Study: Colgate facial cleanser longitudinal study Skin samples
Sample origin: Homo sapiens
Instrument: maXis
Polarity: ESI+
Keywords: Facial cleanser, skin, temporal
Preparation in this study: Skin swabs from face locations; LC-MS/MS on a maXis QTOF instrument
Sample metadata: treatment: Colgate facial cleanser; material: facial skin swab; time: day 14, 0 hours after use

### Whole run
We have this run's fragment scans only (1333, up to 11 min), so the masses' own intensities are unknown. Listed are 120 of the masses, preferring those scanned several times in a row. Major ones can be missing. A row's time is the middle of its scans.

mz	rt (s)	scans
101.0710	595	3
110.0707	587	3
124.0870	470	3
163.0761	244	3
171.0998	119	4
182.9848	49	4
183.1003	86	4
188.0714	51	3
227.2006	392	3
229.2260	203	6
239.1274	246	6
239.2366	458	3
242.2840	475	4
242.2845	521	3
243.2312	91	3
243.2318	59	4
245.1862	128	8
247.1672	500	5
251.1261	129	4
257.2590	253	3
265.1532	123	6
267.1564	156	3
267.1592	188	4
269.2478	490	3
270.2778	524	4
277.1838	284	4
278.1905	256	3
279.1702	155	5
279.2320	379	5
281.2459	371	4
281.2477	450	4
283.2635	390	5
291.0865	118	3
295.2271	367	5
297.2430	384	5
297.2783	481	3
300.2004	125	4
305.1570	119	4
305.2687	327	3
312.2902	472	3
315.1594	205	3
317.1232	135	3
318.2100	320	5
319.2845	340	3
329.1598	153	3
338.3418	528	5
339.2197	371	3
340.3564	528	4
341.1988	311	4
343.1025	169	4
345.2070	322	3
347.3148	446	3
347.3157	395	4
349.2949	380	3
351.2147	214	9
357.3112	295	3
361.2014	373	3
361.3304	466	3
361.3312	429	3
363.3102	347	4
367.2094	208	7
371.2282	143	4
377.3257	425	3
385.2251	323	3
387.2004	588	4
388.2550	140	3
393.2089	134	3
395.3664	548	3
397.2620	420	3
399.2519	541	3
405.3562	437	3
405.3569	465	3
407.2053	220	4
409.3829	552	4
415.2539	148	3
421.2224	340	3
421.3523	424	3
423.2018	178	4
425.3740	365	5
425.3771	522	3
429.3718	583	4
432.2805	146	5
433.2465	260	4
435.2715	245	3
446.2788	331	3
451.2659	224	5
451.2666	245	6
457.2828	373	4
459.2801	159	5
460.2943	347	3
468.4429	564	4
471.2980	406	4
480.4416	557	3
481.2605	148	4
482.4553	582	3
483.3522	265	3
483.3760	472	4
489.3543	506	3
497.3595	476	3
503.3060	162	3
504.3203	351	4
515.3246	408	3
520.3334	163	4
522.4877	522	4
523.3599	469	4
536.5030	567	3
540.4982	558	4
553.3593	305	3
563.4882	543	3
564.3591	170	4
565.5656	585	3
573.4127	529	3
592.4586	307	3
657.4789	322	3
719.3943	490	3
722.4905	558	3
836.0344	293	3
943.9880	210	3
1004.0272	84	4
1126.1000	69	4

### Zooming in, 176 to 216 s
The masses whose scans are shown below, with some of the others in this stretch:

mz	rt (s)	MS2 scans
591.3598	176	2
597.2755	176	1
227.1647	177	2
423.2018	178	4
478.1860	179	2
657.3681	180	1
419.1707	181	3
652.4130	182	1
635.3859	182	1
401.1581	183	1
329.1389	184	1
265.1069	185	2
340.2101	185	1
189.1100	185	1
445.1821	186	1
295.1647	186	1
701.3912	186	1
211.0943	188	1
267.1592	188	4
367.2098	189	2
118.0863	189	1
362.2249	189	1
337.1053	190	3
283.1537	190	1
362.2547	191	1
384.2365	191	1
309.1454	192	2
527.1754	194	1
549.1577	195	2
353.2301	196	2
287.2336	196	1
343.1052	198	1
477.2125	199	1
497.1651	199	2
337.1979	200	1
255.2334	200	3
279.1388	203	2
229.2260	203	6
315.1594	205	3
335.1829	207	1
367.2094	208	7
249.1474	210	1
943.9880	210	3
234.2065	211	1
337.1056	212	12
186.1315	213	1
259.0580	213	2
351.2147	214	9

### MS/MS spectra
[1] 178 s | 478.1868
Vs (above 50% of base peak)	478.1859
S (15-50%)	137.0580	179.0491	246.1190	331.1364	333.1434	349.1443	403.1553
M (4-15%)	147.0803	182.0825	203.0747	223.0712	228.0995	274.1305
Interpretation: Mass differences fit C2H5NO2 to 403.1553, C5H7NO3 to 349.1443. Formula: undetermined. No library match.

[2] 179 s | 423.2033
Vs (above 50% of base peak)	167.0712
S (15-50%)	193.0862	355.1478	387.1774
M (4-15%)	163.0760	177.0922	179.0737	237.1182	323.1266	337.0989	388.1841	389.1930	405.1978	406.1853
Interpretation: Ion formula probably C22H31O8+.
Annotated peaks:
- 163.0760 C10H11O2+
- 167.0712 C9H11O3+
- 177.0922 C11H13O2+
- 193.0862 C11H13O3+
- 323.1266 C20H19O4+
Possible structures for C22H30O8 [M+H]+ (probability):
- 5,5'-Dimethoxysecoisolariciresinol, COc1cc(CC(CO)C(CO)Cc2cc(OC)c(O)c(OC)c2)cc(OC)c1O: 38%
- not listed: 62%

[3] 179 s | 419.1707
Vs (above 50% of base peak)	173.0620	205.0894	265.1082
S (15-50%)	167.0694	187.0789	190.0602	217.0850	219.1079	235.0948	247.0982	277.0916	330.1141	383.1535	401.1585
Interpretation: Ion formula probably C22H27O8+. Much of the strong signal is not assigned to this ion.

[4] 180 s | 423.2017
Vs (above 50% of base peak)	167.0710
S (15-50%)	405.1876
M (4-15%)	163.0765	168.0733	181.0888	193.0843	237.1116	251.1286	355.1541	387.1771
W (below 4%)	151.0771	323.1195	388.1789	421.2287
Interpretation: Likely formula C22H30O8 ([M+H]+, ion C22H31O8+). This scan alone may not settle the call.
Annotated peaks:
- 163.0765 C10H11O2+
- 167.0710 C9H11O3+
- 237.1116 C13H17O4+
- 251.1286 C14H19O4+
- 355.1541 C21H23O5+
Possible structures for C22H30O8 [M+H]+ (probability):
- 5,5'-Dimethoxysecoisolariciresinol, COc1cc(CC(CO)C(CO)Cc2cc(OC)c(O)c(OC)c2)cc(OC)c1O: 26%
- 1,4-bis(3,4,5-trimethoxyphenyl)butane-1,4-diol, COc1cc(C(O)CCC(O)c2cc(OC)c(OC)c(OC)c2)cc(OC)c1OC: 6%
- not listed: 68%

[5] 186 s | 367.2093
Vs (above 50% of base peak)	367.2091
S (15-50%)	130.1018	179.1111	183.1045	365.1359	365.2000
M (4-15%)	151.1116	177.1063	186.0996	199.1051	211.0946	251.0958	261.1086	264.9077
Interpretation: Ion formula probably C18H32NaO6+. This scan alone may not settle the call. Much of the strong signal is not assigned to this ion.

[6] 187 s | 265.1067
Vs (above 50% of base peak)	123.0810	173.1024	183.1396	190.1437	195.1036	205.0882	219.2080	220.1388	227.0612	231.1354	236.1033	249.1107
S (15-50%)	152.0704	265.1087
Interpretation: Ion formula C14H17O5+; adduct and structure open. This scan alone may not settle the call.

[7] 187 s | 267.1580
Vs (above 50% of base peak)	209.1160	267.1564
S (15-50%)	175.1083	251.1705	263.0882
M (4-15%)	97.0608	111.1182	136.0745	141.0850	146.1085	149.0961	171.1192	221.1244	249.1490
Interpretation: Mass differences fit H2O to 249.1490. Fragments with one fitting formula: 111.1182 C8H15+. Formula: undetermined. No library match.

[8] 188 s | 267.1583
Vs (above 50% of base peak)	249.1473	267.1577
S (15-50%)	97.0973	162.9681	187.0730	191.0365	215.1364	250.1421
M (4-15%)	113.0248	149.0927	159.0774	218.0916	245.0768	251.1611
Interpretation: Ion formula probably C15H23O4+.

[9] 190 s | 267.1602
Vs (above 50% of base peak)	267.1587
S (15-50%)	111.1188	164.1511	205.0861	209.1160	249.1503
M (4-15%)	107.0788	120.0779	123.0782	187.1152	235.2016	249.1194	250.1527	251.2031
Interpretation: Ion formula C15H23O4+; adduct and structure open. This scan alone may not settle the call.

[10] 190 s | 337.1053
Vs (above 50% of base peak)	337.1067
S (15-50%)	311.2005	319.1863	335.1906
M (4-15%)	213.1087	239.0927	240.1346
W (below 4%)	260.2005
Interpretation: Ion formula C18H18NaO5+; adduct and structure open. This ion alone may not settle the call.

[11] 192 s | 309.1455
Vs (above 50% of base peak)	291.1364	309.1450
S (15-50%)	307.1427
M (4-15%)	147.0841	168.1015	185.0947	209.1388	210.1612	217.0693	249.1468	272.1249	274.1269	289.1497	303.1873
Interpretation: Likely formula C15H20N2O5 ([M+H]+, ion C15H21N2O5+). This scan alone may not settle the call.
Annotated peaks:
- 168.1015 C9H14NO2+
- 291.1364 C15H19N2O4+ (loss of H2O)

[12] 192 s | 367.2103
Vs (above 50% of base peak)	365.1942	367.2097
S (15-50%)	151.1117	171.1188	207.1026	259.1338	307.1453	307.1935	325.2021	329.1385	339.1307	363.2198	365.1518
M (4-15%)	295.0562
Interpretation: Ion formula probably C18H32NaO6+. This scan alone may not settle the call.

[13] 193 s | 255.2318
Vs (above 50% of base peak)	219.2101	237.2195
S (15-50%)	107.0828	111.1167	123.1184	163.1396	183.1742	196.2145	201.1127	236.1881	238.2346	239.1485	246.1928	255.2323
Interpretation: Likely formula C16H30O2 ([M+H]+, ion C16H31O2+).

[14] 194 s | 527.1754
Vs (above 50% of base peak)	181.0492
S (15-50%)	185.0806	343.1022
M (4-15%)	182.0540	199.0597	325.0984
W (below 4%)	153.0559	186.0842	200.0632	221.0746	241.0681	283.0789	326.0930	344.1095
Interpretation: [M+H]+ of C24H30O13; a weak lead is COc1cc(C(=O)OCC2OC(Oc3cc(OC)c(OC)c(OC)c3)C(O)C(O)C2O)cc(OC)c1O or something close to it.
Annotated peaks:
- 181.0492 C9H9O4+
- 185.0806 C9H13O4+
- 199.0597 C9H11O5+
- 343.1022 C15H19O9+
Possible structures for C24H30O13 [M+H]+ (probability):
- COc1cc(C(=O)OCC2OC(Oc3cc(OC)c(OC)c(OC)c3)C(O)C(O)C2O)cc(OC)c1O: 12%
- COc1cc(OC)c(OC2OC(COC(=O)c3cc(OC)c(O)c(OC)c3)C(O)C(O)C2O)c(OC)c1 (in silico): 4%
- not listed: 84%

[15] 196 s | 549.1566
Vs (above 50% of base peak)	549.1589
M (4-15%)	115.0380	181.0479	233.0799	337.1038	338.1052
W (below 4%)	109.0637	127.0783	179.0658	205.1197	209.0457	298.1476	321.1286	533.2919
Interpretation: Elutes with scan 14, and together they fit one molecule, C24H30O13, as [M+H]+ there and [M+Na]+ here. So this ion is probably C24H30NaO13+.
Annotated peaks:
- 109.0637 C5H10NaO+
- 181.0479 C7H10NaO4+
- 205.1197 C11H18NaO2+
- 209.0457 C10H9O5+
- 337.1038 C18H18NaO5+
- 549.1589 C24H30NaO13+ (precursor)

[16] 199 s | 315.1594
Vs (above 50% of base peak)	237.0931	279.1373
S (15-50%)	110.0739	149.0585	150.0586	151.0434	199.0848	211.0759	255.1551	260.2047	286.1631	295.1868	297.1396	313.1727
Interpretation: Formula: undetermined. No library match.

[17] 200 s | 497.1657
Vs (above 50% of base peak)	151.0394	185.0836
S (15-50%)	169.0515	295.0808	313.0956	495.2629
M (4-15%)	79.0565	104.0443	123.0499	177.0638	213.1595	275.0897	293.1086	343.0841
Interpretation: Ion formula C23H29O12+; adduct and structure open. This scan alone may not settle the call.

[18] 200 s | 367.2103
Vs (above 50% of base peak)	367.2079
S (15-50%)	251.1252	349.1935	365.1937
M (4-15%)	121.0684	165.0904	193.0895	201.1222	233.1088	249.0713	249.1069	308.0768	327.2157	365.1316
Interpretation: Ion formula probably C18H32NaO6+. This scan alone may not settle the call.

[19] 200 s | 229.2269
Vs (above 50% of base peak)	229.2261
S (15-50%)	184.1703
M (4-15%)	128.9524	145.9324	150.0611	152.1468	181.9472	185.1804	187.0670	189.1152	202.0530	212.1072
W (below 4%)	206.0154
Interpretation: Ion formula C13H29N2O+; adduct and structure open. This scan alone may not settle the call.

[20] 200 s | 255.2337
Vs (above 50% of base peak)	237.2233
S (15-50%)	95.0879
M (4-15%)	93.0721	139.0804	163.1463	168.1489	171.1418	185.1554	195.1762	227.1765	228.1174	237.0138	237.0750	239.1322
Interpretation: Likely formula C16H30O2 ([M+H]+, ion C16H31O2+). This scan alone may not settle the call.
Annotated peaks:
- 185.1554 C11H21O2+ (loss of C5H10)
- 195.1762 C13H23O+ (loss of C3H8O)
- 237.2233 C16H29O+ (loss of H2O)

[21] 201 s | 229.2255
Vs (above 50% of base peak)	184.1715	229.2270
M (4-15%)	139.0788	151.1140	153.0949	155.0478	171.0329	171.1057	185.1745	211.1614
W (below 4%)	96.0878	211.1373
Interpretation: [M+H]+ of C13H28N2O; best candidate, uncertain: N-[3-(dimethylamino)propyl]octanamide, CCCCCCCC(=O)NCCCN(C)C. This scan alone may not settle the call.
Annotated peaks:
- 184.1715 C11H22NO+ (loss of C2H7N)
- 229.2270 C13H29N2O+ (precursor)
Possible structures for C13H28N2O [M+H]+ (probability):
- N-[3-(dimethylamino)propyl]octanamide, CCCCCCCC(=O)NCCCN(C)C: 66%
- not listed: 34%

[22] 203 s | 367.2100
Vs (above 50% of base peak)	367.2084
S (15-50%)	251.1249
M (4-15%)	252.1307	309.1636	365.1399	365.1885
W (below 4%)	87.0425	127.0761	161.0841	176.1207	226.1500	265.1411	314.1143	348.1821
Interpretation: Ion formula probably C18H32NaO6+. This scan alone may not settle the call.
Annotated peaks:
- 127.0761 C7H11O2+
- 251.1249 C12H20NaO4+
- 265.1411 C13H22NaO4+
- 367.2084 C18H32NaO6+ (precursor)

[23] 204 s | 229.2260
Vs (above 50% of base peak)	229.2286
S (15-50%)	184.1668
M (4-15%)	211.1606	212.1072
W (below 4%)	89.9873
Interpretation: Ion formula probably C13H29N2O+. This scan alone may not settle the call.

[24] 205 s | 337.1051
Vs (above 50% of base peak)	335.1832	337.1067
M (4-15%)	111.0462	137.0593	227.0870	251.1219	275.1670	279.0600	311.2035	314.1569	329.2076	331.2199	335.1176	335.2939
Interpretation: Ion formula probably C18H18NaO5+. This ion alone may not settle the call.

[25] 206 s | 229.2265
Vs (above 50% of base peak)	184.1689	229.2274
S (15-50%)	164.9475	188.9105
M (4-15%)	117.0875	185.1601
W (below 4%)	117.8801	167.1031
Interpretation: Likely formula C13H28N2O ([M+H]+, ion C13H29N2O+). This scan alone may not settle the call.
Annotated peaks:
- 184.1689 C11H22NO+ (loss of C2H7N)
- 229.2274 C13H29N2O+ (precursor)
Possible structures for C13H28N2O [M+H]+ (probability):
- N-[3-(dimethylamino)propyl]octanamide, CCCCCCCC(=O)NCCCN(C)C: 25%
- N-[2-(dimethylamino)ethyl]nonanamide, CCCCCCCCC(=O)NCCN(C)C: 20%
- not listed: 55%

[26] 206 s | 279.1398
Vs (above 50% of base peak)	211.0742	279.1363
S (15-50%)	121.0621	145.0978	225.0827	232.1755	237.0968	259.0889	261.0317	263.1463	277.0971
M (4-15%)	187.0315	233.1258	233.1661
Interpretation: Ion formula probably C19H19O2+. This scan alone may not settle the call.

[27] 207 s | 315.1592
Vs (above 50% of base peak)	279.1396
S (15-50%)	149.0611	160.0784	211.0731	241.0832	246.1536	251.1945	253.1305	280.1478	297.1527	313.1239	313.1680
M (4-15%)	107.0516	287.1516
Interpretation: Likely formula C19H22O4 ([M+H]+, ion C19H23O4+). Much of the strong signal is not assigned to this ion.

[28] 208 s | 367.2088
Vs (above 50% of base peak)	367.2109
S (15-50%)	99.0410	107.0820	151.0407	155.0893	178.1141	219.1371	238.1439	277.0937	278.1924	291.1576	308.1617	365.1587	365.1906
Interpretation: Ion formula probably C18H32NaO6+. This scan alone may not settle the call.

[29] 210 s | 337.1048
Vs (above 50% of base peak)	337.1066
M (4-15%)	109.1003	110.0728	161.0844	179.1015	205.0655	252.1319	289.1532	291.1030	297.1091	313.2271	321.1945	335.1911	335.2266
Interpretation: Ion formula probably C18H18NaO5+. This ion alone may not settle the call.

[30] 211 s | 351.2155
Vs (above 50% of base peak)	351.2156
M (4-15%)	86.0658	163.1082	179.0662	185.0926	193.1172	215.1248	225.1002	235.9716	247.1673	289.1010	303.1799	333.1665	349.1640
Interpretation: Ion formula probably C20H31O5+. This scan alone may not settle the call.

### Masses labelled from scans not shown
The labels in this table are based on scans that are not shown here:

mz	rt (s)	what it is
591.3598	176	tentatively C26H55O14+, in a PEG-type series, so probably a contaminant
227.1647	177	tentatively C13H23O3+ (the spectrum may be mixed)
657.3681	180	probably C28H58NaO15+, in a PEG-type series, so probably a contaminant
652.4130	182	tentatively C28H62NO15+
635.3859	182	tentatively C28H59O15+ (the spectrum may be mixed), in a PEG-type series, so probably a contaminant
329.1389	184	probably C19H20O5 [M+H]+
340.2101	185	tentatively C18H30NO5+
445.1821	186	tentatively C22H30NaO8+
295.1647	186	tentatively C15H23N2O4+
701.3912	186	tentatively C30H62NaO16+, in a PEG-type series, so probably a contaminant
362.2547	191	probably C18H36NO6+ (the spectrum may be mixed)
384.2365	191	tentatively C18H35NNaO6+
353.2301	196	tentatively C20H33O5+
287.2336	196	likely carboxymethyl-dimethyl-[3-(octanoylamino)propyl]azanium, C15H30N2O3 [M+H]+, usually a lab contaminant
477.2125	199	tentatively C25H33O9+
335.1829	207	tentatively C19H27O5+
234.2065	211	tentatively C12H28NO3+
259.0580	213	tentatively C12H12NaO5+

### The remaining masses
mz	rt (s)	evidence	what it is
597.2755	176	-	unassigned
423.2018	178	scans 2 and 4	probably C22H30O8 [M+H]+
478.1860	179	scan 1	unassigned
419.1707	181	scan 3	tentatively C22H27O8+ (the spectrum may be mixed)
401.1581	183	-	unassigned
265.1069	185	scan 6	probably C14H17O5+
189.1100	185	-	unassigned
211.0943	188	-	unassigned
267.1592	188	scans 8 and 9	tentatively C15H23O4+
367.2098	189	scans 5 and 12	tentatively C18H32NaO6+ (the spectrum may be mixed)
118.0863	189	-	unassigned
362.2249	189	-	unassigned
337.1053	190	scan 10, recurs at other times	probably C18H18NaO5+ (perhaps background, or a peak's tail)
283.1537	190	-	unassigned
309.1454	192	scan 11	probably C15H20N2O5 [M+H]+
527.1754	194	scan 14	tentatively COc1cc(C(=O)OCC2OC(Oc3cc(OC)c(OC)c(OC)c3)C(O)C(O)C2O)cc(OC)c1O or an isomer, C24H30O13 [M+H]+
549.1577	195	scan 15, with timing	probably [M+Na]+ of the molecule that gives 527.1754 (C24H30O13)
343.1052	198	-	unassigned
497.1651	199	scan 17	probably C23H29O12+
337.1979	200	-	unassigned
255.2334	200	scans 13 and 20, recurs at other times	probably C16H30O2 [M+H]+ (perhaps background, or a peak's tail)
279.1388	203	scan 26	tentatively C19H19O2+
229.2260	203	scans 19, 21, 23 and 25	tentatively N-[3-(dimethylamino)propyl]octanamide, C13H28N2O [M+H]+, usually a lab contaminant
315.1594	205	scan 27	probably C19H22O4 [M+H]+ (the spectrum may be mixed)
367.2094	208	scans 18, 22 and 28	tentatively C18H32NaO6+
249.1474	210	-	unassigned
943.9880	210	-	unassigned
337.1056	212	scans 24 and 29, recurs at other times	tentatively C18H18NaO5+ (perhaps background, or a peak's tail)
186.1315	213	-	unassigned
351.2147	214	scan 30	tentatively C20H31O5+

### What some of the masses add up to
- At 194 s, 2 masses probably come from one molecule, tentatively COc1cc(C(=O)OCC2OC(Oc3cc(OC)c(OC)c(OC)c3)C(O)C(O)C2O)cc(OC)c1O or an isomer (C24H30O13): 527.1754 [M+H]+ and 549.1577 [M+Na]+.